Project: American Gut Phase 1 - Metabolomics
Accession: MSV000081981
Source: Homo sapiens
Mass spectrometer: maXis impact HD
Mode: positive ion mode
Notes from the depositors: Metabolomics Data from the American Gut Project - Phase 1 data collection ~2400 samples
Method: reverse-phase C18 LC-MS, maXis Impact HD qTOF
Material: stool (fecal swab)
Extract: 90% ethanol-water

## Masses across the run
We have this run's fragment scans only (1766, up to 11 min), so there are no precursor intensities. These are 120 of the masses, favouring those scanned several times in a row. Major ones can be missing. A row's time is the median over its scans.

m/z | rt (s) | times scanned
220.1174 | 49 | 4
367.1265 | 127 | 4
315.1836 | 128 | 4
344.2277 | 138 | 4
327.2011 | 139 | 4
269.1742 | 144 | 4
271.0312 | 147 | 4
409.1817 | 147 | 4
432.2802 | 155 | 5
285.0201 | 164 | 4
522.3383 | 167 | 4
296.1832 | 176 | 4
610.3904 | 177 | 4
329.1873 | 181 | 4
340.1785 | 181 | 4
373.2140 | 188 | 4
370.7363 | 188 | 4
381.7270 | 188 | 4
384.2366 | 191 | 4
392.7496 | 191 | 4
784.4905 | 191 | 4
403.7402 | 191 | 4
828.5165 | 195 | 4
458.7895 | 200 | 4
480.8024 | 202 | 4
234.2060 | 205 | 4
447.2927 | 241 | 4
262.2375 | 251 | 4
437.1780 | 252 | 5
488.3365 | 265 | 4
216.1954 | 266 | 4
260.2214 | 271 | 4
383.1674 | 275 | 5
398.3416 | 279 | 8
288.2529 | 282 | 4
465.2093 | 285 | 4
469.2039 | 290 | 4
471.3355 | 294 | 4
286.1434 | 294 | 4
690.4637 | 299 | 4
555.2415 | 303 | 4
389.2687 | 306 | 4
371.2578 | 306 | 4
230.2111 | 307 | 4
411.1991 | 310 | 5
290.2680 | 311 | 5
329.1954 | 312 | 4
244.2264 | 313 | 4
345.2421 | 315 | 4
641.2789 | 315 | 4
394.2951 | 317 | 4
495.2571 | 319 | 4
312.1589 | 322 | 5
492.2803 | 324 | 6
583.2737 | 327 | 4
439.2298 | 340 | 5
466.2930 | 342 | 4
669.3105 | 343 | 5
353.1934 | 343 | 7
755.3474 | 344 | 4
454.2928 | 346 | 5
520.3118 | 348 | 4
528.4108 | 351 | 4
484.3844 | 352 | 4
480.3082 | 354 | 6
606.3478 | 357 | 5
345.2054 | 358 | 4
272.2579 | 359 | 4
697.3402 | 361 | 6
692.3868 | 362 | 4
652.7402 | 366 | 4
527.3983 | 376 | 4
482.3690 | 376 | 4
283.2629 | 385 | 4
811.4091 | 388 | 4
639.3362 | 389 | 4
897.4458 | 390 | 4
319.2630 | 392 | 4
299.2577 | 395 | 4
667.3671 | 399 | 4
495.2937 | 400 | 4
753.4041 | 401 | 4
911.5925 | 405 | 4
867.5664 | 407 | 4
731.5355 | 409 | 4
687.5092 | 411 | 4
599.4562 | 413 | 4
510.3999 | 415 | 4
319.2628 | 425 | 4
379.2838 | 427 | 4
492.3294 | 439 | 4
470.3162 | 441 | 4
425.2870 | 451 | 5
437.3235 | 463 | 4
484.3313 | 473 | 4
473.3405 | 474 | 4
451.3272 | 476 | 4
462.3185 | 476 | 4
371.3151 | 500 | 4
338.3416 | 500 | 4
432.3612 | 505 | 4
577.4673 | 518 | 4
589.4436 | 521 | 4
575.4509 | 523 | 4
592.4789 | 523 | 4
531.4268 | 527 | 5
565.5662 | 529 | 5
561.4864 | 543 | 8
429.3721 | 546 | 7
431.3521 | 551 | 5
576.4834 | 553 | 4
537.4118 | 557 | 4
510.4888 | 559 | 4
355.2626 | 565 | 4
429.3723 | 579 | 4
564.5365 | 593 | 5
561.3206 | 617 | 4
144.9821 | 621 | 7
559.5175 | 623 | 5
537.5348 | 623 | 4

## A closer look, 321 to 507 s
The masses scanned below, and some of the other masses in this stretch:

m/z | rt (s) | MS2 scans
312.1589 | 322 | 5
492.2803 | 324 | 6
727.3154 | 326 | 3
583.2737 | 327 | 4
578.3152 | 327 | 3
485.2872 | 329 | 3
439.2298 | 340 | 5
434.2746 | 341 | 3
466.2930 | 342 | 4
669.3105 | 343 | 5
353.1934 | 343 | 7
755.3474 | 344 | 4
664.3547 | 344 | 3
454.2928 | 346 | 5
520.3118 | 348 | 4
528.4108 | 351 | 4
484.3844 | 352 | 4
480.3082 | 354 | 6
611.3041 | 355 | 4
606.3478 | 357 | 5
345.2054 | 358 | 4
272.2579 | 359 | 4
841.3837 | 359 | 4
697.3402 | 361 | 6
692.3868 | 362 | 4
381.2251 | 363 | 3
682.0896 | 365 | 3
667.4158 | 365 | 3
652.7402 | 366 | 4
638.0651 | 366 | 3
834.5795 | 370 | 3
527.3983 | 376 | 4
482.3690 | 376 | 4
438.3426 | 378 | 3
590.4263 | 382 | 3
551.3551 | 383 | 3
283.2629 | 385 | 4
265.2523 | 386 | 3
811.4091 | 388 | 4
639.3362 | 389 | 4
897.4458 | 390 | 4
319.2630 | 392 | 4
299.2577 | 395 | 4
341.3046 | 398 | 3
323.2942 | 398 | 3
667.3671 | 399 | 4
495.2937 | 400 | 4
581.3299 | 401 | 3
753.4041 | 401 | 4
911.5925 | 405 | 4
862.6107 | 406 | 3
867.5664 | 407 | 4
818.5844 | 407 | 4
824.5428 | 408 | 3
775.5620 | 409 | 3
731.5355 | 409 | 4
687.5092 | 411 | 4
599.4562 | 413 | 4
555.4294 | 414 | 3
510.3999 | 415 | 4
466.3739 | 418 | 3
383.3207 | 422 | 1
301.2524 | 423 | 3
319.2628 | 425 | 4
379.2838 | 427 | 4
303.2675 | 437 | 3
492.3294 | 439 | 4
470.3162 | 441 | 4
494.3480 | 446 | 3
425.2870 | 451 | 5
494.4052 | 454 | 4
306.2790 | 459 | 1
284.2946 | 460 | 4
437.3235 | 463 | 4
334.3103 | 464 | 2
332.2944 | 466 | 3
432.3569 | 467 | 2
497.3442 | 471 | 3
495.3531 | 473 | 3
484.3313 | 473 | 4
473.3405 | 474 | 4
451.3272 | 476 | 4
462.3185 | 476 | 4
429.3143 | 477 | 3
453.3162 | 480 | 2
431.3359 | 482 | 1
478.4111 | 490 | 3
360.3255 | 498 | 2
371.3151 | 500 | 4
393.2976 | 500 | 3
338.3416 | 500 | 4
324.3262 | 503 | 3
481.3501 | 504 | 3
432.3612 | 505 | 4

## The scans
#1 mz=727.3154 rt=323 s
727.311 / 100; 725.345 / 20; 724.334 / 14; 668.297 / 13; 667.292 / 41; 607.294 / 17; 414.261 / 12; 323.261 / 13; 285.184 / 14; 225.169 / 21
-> Tentative composition C33H52NaO16+. This scan alone may not settle the call.

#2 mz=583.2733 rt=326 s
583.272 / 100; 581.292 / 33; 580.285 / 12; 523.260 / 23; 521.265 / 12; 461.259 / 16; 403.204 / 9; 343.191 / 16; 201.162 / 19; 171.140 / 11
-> Tentative composition C27H44NaO12+. This scan alone may not settle the call.

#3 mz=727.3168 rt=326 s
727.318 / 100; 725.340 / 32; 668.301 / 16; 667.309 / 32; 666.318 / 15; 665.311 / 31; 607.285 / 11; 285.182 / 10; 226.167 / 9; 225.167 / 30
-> Tentative composition C33H52NaO16+. This scan alone may not settle the call.

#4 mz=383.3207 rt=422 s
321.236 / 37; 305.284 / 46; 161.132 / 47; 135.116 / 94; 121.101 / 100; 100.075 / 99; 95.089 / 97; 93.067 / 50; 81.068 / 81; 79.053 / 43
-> Fragments with one fitting formula: 161.132 C12H17+, 135.116 C10H15+, 121.101 C9H13+. No formula scored well. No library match.

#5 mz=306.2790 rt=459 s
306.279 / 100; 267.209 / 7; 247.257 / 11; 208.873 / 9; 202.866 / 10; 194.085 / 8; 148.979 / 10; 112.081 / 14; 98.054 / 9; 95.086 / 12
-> Tentative composition C20H36NO+.

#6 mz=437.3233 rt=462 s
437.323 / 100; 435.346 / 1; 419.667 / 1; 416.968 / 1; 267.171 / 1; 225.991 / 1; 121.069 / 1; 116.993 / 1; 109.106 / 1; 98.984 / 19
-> Tentative composition C24H46NaO5+. This ion alone may not settle the call.

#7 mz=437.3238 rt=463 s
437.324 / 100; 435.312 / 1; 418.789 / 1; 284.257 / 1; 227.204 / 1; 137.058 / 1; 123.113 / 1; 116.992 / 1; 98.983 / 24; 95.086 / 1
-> Tentative composition C24H46NaO5+. This ion alone may not settle the call.

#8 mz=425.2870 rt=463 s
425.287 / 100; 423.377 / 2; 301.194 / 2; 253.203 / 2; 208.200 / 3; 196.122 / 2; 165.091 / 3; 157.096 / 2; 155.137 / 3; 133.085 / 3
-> Tentative composition C22H42NaO6+. This scan alone may not settle the call.

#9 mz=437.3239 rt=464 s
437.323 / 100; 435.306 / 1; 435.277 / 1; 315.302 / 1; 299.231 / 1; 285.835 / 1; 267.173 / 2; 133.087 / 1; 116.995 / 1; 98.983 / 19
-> Tentative composition C24H46NaO5+. This ion alone may not settle the call.

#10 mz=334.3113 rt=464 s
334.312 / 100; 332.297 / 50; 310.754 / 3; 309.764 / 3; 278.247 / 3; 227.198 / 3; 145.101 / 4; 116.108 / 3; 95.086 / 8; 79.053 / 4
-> Ion formula C22H40NO+; adduct and structure open. This scan alone may not settle the call.

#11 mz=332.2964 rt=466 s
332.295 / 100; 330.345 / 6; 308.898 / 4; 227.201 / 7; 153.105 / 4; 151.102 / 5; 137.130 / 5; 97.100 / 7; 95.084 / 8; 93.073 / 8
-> Tentative composition C22H38NO+. This scan alone may not settle the call.

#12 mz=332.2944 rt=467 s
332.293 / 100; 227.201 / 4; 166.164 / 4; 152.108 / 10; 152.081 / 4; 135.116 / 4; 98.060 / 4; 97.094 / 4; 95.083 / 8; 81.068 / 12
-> Tentative composition C22H38NO+. This scan alone may not settle the call.

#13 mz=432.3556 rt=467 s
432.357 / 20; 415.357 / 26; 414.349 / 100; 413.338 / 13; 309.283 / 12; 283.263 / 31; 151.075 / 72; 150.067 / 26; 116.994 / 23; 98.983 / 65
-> Tentative composition C26H46N3O2+. This scan alone may not settle the call.
Fragment ions:
- m/z 432.357 C26H46N3O2+ precursor
- m/z 415.357 C26H45N3O+•
- m/z 414.349 C26H44N3O+ (loss of H2O)
- m/z 413.338 C26H43N3O+•
- m/z 283.263 C18H35O2+ (loss of C8H11N3)
- m/z 151.075 C9H11O2+

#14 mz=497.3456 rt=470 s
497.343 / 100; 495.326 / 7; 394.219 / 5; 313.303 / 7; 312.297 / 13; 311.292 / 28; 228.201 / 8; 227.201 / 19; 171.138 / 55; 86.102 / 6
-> Tentative composition C28H49O7+. This scan alone may not settle the call.
Fragment ions:
- m/z 497.343 C28H49O7+ precursor
- m/z 311.292 C20H39O2+ (loss of C8H10O5)
- m/z 227.201 C14H27O2+
- m/z 171.138 C10H19O2+

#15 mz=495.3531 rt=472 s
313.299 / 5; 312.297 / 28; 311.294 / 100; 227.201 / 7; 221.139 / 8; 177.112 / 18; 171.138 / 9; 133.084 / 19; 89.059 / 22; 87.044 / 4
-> Tentative composition C24H52N2O6P+. This scan alone may not settle the call.
Fragment ions:
- m/z 311.294 C20H39O2+ (loss of C4H13N2O4P)
- m/z 227.201 C14H27O2+
- m/z 171.138 C10H19O2+
- m/z 87.044 C4H7O2+

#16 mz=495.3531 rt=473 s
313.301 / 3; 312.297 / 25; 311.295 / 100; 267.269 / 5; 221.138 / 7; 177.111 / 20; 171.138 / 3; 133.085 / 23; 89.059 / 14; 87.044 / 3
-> Tentative composition C24H52N2O6P+. This scan alone may not settle the call.
Fragment ions:
- m/z 311.295 C20H39O2+ (loss of C4H13N2O4P)
- m/z 267.269 C18H35O+

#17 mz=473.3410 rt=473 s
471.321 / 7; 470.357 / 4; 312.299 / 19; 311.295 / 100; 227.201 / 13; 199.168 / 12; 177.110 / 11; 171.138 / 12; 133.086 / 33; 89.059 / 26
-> [M+Na]+ of C31H46O2; probably Phylloquinone, CC(=CCC1=C(C)C(=O)c2ccccc2C1=O)CCCC(C)CCCC(C)CCCC(C)C or a near isomer. This scan alone may not settle the call.
Fragment ions:
- m/z 311.295 C20H39O2+ (loss of C11H7Na)
- m/z 227.201 C14H27O2+
- m/z 199.168 C12H23O2+
- m/z 171.138 C10H19O2+
Candidates for C31H46O2 [M+Na]+, with the chance of each:
- Phylloquinone, CC(=CCC1=C(C)C(=O)c2ccccc2C1=O)CCCC(C)CCCC(C)CCCC(C)C, p=0.41
- something else, p=0.59

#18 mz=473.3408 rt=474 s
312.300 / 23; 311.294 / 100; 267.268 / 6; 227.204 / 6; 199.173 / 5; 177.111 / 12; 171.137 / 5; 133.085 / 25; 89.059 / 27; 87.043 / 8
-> [M+Na]+ of C31H46O2; a weak lead is Phylloquinone, CC(=CCC1=C(C)C(=O)c2ccccc2C1=O)CCCC(C)CCCC(C)CCCC(C)C or something close to it. This scan alone may not settle the call.
Fragment ions:
- m/z 311.294 C20H39O2+ (loss of C11H7Na)
- m/z 267.268 C18H35O+
- m/z 171.137 C10H19O2+
- m/z 87.043 C4H7O2+

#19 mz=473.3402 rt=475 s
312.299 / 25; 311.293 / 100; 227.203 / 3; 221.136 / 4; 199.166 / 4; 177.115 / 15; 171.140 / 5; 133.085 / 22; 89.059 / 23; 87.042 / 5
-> [M+Na]+ of C31H46O2; a weak lead is Phylloquinone, CC(=CCC1=C(C)C(=O)c2ccccc2C1=O)CCCC(C)CCCC(C)CCCC(C)C or something close to it. This scan alone may not settle the call.
Fragment ions:
- m/z 311.293 C20H39O2+ (loss of C11H7Na)

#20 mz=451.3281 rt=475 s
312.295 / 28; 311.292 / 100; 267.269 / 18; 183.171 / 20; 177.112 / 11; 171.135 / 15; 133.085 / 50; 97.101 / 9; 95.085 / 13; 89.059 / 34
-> Fragments with one fitting formula: 97.101 C7H13+, 95.085 C7H11+, 89.059 C4H9O2+. No formula scored well. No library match.

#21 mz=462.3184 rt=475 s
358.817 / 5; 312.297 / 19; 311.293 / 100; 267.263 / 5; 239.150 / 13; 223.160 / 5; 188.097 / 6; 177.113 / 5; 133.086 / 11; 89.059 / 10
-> Tentative composition C27H44NO5+. This scan alone may not settle the call.
Fragment ions:
- m/z 311.293 C20H39O2+ (loss of C7H5NO3)
- m/z 239.150 C13H21NO3+•
Candidates for C27H40O5 [M+NH4]+, with the chance of each:
- Nummularogenin, CC1CCC2(OC1)OC1CC3C4CCC5CC(O)C(=O)CC5(C)C4CC(=O)C3(C)C1C2C, p=0.07
- CC1CCC2(OC1)OC1CC3C4CCC5CC(O)CCC5(C)C4C(=O)C(=O)C3(C)C1C2C, p=0.06
- Kammogenin, CC1CCC2(OC1)OC1CC3C4CC=C5CC(O)C(O)CC5(C)C4CC(=O)C3(C)C1C2C, p=0.05
- CC1COC2(OC3CC4C5CCC6CC(O)CCC6(C)C5CC(=O)C4(C)C3C2C)C(=O)C1, p=0.03
- something else, p=0.79

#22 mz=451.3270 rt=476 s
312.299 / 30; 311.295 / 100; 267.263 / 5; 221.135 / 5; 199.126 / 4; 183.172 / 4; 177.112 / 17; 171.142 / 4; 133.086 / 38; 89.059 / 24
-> Tentative formulas, best first: C23H47O8+ 0.53. The first would be C23H46O8 as [M+H]+. Assuming C23H47O8+: fragments: 311.295 C20H39O2+, 133.086 C6H13O3+, 89.059 C4H9O2+. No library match.

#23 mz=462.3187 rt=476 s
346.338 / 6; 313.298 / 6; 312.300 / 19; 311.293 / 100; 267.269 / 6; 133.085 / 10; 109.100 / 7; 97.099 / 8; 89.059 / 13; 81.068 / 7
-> Tentative composition C27H44NO5+. This scan alone may not settle the call.
Fragment ions:
- m/z 311.293 C20H39O2+ (loss of C7H5NO3)
- m/z 267.269 C18H35O+ (loss of C9H9NO4)
- m/z 109.100 C8H13+
Candidates for C27H40O5 [M+NH4]+, with the chance of each:
- Nummularogenin, CC1CCC2(OC1)OC1CC3C4CCC5CC(O)C(=O)CC5(C)C4CC(=O)C3(C)C1C2C, p=0.07
- CC1CCC2(OC1)OC1CC3C4CCC5CC(O)CCC5(C)C4C(=O)C(=O)C3(C)C1C2C, p=0.06
- Kammogenin, CC1CCC2(OC1)OC1CC3C4CC=C5CC(O)C(O)CC5(C)C4CC(=O)C3(C)C1C2C, p=0.05
- CC1COC2(OC3CC4C5CCC6CC(O)CCC6(C)C5CC(=O)C4(C)C3C2C)C(=O)C1, p=0.03
- something else, p=0.79

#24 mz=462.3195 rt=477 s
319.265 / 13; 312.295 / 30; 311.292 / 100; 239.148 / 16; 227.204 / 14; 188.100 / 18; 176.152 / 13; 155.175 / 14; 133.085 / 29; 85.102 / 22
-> Tentative composition C27H44NO5+. This scan alone may not settle the call.

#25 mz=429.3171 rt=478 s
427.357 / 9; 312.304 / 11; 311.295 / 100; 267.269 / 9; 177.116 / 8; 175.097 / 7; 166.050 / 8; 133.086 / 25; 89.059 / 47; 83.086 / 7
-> Fragments with one fitting formula: 133.086 C6H13O3+, 89.059 C4H9O2+. No formula scored well. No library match.

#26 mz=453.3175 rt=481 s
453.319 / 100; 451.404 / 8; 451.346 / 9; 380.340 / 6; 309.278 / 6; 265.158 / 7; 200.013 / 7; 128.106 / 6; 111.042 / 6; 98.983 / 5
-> Tentative composition C24H46NaO6+. This scan alone may not settle the call.

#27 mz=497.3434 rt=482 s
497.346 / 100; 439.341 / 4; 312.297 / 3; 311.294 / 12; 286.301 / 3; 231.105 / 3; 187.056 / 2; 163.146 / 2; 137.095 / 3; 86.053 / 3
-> Tentative composition C26H50NaO7+. This ion alone may not settle the call.

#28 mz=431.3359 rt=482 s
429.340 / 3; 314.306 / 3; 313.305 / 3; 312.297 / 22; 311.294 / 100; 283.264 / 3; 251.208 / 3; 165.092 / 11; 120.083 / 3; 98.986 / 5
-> [M+H]+ of C24H46O6; a weak lead is 2-[2-(2-octadecanoyloxyethoxy)ethoxy]acetic acid, CCCCCCCCCCCCCCCCCC(=O)OCCOCCOCC(=O)O or something close to it.
Fragment ions:
- m/z 311.294 C20H39O2+ (loss of C4H8O4)
- m/z 165.092 C10H13O2+

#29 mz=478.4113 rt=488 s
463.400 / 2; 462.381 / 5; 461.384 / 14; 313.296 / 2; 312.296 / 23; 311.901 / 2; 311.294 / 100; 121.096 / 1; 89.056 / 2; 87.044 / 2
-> Ion formula C26H56NO6+; adduct and structure open. Much of the strong signal is not assigned to this ion.

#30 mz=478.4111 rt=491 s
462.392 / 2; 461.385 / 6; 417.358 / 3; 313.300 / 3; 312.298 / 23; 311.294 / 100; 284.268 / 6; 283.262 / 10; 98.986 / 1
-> Ion formula C26H56NO6+; adduct and structure open. Much of the strong signal is not assigned to this ion.

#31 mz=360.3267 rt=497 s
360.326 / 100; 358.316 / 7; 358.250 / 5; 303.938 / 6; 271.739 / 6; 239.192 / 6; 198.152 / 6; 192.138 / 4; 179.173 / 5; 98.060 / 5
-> Tentative composition C24H42NO+. This scan alone may not settle the call.

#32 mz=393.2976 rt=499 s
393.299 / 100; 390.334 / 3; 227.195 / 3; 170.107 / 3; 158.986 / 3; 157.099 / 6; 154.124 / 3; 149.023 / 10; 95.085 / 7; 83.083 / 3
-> Tentative composition C22H42NaO4+. This scan alone may not settle the call.

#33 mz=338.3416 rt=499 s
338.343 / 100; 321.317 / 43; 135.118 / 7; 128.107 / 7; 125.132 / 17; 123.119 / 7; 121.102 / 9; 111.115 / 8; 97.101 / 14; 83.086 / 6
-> Ion formula C22H44NO+; adduct and structure open.

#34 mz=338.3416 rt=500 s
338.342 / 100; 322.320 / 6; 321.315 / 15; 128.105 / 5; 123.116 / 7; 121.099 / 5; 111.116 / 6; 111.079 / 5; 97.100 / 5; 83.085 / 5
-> Probably FA 22:1 amide, C22H43NO, as [M+H]+.
Fragment ions:
- m/z 338.342 C22H44NO+ precursor
- m/z 321.315 C22H41O+ (loss of NH3)
- m/z 123.116 C9H15+
- m/z 111.116 C8H15+
- m/z 97.100 C7H13+
- m/z 83.085 C6H11+

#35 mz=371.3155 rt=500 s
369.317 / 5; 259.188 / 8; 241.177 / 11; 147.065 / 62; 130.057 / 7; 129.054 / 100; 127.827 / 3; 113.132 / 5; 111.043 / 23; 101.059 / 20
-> [M+H]+ of C22H42O4, probably Di(2-ethylhexyl) adipate, CCCCC(CC)COC(=O)CCCCC(=O)OCC(CC)CCCC. Class: Fatty Acyls.
Fragment ions:
- m/z 147.065 C6H11O4+
- m/z 129.054 C6H9O3+
- m/z 113.132 C8H17+ from *CC(CC)CCCC
- m/z 111.043 C6H7O2+
- m/z 101.059 C5H9O2+
Candidates for C22H42O4 [M+H]+, with the chance of each:
- Di(2-ethylhexyl) adipate, CCCCC(CC)COC(=O)CCCCC(=O)OCC(CC)CCCC, p=0.71
- bis(2,2,4-trimethylpentyl) hexanedioate, CC(C)CC(C)(C)COC(=O)CCCCC(=O)OCC(C)(C)CC(C)C, p=0.05
- Dioctyl adipate, CCCCCCCCOC(=O)CCCCC(=O)OCCCCCCCC, p=0.04
- something else, p=0.20

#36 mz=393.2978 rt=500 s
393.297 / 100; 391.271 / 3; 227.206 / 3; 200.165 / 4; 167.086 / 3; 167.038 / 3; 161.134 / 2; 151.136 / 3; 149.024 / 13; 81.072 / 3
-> Elutes with scan 35, and together they fit one molecule, C22H42O4, as [M+H]+ there and [M+Na]+ here. Going by this scan only: Tentative composition C24H41O4+. This scan alone may not settle the call.

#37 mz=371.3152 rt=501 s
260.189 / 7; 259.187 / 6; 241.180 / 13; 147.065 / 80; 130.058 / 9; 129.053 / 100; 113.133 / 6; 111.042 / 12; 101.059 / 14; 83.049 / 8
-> Ion formula C22H43O4+; adduct and structure open. This scan alone may not settle the call.

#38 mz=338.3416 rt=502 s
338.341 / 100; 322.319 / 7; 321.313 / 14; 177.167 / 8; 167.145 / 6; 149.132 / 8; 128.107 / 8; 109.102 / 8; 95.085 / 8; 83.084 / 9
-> A weak lead: FA 22:1 amide, C22H43NO, [M+H]+.

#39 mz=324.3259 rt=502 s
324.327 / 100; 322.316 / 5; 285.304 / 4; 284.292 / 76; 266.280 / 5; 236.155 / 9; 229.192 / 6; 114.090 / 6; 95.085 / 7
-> Tentative composition C21H42NO+. This scan alone may not settle the call.

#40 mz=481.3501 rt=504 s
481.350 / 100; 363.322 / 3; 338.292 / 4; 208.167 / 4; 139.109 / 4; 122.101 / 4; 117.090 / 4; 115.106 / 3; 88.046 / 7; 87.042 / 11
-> Ion formula C26H50NaO6+; adduct and structure open. This ion alone may not settle the call.

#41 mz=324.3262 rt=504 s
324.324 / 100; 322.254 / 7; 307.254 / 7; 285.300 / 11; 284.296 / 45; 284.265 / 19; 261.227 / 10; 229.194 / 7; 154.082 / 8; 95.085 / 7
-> Tentative composition C21H42NO+. This scan alone may not settle the call.

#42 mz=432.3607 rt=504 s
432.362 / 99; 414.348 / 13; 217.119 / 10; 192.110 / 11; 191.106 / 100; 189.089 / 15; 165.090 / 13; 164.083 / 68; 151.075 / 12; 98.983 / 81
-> Precursor loses H2O to 414.348. No formula scored well. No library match.

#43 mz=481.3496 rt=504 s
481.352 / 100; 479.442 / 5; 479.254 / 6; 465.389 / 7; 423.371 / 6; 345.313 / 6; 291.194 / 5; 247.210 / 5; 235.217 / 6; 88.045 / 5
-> Tentative composition C26H50NaO6+. This ion alone may not settle the call.

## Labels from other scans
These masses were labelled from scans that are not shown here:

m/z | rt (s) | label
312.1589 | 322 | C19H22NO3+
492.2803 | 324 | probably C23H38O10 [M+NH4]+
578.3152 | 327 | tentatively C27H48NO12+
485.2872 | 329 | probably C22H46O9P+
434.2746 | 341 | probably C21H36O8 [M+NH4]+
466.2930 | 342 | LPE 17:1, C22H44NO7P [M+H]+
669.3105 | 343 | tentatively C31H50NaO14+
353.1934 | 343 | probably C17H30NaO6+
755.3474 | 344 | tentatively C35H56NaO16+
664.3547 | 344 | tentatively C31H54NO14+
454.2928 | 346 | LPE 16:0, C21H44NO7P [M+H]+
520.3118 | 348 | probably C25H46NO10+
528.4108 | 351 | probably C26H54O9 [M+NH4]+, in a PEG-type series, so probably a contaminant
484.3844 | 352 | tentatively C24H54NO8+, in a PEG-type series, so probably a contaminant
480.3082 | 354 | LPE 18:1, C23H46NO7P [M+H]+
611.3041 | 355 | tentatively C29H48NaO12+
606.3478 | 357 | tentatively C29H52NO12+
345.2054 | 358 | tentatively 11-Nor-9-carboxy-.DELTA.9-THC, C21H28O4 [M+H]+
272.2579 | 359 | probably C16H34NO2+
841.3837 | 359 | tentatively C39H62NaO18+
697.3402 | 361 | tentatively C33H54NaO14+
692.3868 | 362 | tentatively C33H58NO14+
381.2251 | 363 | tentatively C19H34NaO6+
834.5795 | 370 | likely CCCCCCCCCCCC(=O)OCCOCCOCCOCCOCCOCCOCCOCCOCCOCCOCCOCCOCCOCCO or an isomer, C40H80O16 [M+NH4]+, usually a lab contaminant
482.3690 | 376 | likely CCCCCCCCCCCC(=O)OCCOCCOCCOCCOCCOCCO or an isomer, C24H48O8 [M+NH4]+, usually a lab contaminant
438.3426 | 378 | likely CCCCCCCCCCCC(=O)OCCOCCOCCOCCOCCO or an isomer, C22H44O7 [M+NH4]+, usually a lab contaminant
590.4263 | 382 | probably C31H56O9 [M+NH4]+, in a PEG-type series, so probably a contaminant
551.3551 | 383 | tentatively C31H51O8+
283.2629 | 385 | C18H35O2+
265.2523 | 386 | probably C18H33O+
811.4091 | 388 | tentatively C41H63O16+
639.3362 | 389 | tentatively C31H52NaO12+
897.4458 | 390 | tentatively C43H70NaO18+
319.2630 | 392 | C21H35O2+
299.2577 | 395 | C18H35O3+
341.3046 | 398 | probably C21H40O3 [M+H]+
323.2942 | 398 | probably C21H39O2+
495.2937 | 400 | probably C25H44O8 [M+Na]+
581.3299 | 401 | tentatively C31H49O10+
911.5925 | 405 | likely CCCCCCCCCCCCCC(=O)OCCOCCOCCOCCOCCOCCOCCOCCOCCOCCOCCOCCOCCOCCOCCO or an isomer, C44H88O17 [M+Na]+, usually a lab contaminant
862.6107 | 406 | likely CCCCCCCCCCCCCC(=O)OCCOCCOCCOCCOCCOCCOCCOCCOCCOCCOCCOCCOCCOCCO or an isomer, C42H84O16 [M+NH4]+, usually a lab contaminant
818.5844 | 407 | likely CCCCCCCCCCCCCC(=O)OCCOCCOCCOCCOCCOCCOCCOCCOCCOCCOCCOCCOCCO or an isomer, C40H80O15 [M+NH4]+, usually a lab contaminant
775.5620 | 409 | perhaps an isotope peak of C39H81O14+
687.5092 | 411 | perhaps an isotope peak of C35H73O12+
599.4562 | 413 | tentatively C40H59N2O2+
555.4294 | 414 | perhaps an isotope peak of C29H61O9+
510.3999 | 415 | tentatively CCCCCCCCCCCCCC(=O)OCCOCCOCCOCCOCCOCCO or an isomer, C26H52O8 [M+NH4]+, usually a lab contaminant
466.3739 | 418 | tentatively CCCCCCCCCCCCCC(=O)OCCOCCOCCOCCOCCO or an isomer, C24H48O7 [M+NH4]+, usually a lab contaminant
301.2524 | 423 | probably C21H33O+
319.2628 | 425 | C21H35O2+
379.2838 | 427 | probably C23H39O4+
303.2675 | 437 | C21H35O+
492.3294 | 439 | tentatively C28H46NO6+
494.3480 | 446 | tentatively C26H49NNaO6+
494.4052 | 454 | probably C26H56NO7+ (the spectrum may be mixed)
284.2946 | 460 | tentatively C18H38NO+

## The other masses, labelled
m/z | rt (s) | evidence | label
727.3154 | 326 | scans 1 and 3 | tentatively C33H52NaO16+
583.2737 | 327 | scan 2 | tentatively C27H44NaO12+
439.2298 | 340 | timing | probably [M+Na]+ of the molecule that gives 434.2746 (C21H36O8)
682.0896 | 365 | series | likely an ethoxylated polymer, one of a series 44.026 Da apart in neutral mass
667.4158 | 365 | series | likely an ethoxylated polymer, one of a series 44.026 Da apart in neutral mass
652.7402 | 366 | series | likely an ethoxylated polymer, one of a series 44.026 Da apart in neutral mass
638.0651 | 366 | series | likely an ethoxylated polymer, one of a series 44.026 Da apart in neutral mass
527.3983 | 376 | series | likely an ethoxylated polymer, one of a series 44.026 Da apart in neutral mass
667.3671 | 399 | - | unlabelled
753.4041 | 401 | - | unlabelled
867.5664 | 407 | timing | probably [M+Na]+ of the molecule that gives 862.6107 (C42H84O16), usually a lab contaminant
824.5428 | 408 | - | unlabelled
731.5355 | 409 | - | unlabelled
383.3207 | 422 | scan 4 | unlabelled
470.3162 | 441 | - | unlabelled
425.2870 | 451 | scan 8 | tentatively C22H42NaO6+
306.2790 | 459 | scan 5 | tentatively C20H36NO+
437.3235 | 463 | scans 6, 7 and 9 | tentatively C24H46NaO5+
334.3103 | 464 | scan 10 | probably C22H40NO+
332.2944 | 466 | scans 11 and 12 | tentatively C22H38NO+
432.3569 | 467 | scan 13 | tentatively C26H46N3O2+
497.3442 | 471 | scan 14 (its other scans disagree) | tentatively C28H49O7+
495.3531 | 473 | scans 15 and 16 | tentatively C24H52N2O6P+
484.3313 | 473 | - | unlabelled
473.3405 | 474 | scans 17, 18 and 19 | likely Phylloquinone or an isomer, C31H46O2 [M+Na]+, though it lies in a PEG-type series
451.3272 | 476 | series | likely an ethoxylated polymer, one of a series 44.026 Da apart in neutral mass
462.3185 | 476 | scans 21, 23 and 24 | tentatively C27H44NO5+
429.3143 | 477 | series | likely an ethoxylated polymer, one of a series 44.026 Da apart in neutral mass
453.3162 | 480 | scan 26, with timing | probably [M+Na]+ of the molecule that gives 431.3359 (C24H46O6), usually a lab contaminant
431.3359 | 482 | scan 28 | tentatively 2-[2-(2-octadecanoyloxyethoxy)ethoxy]acetic acid or an isomer, C24H46O6 [M+H]+, usually a lab contaminant
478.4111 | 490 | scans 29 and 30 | probably C26H56NO6+ (the spectrum may be mixed)
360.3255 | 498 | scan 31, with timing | tentatively C24H42NO+, though it may just be [M+Na]+ of the molecule that gives 338.3416 (likely FA 22:1 amide), usually a lab contaminant
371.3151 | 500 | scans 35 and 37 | likely Di(2-ethylhexyl) adipate, C22H42O4 [M+H]+, usually a lab contaminant
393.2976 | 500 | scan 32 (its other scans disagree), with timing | probably [M+Na]+ of the molecule that gives 371.3151 (likely Di(2-ethylhexyl) adipate), usually a lab contaminant
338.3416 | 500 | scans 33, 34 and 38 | likely FA 22:1 amide, C22H43NO [M+H]+, usually a lab contaminant
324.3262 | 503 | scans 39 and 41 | tentatively C21H42NO+
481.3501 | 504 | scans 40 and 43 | probably C26H50NaO6+
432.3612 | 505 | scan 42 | unlabelled

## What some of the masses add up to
- At 341 s, 2 masses probably come from one molecule, C21H36O8: 434.2746 [M+NH4]+ and 439.2298 [M+Na]+.
- At 406 s, 2 masses probably come from one molecule, likely CCCCCCCCCCCCCC(=O)OCCOCCOCCOCCOCCOCCOCCOCCOCCOCCOCCOCCOCCOCCO or an isomer (C42H84O16), usually a lab contaminant: 862.6107 [M+NH4]+ and 867.5664 [M+Na]+.
- At 482 s, 2 masses probably come from one molecule, tentatively 2-[2-(2-octadecanoyloxyethoxy)ethoxy]acetic acid or an isomer (C24H46O6), usually a lab contaminant: 431.3359 [M+H]+ and 453.3162 [M+Na]+.
- At 500 s, 2 masses probably come from one molecule, likely Di(2-ethylhexyl) adipate (C22H42O4), usually a lab contaminant: 371.3151 [M+H]+ and 393.2976 [M+Na]+.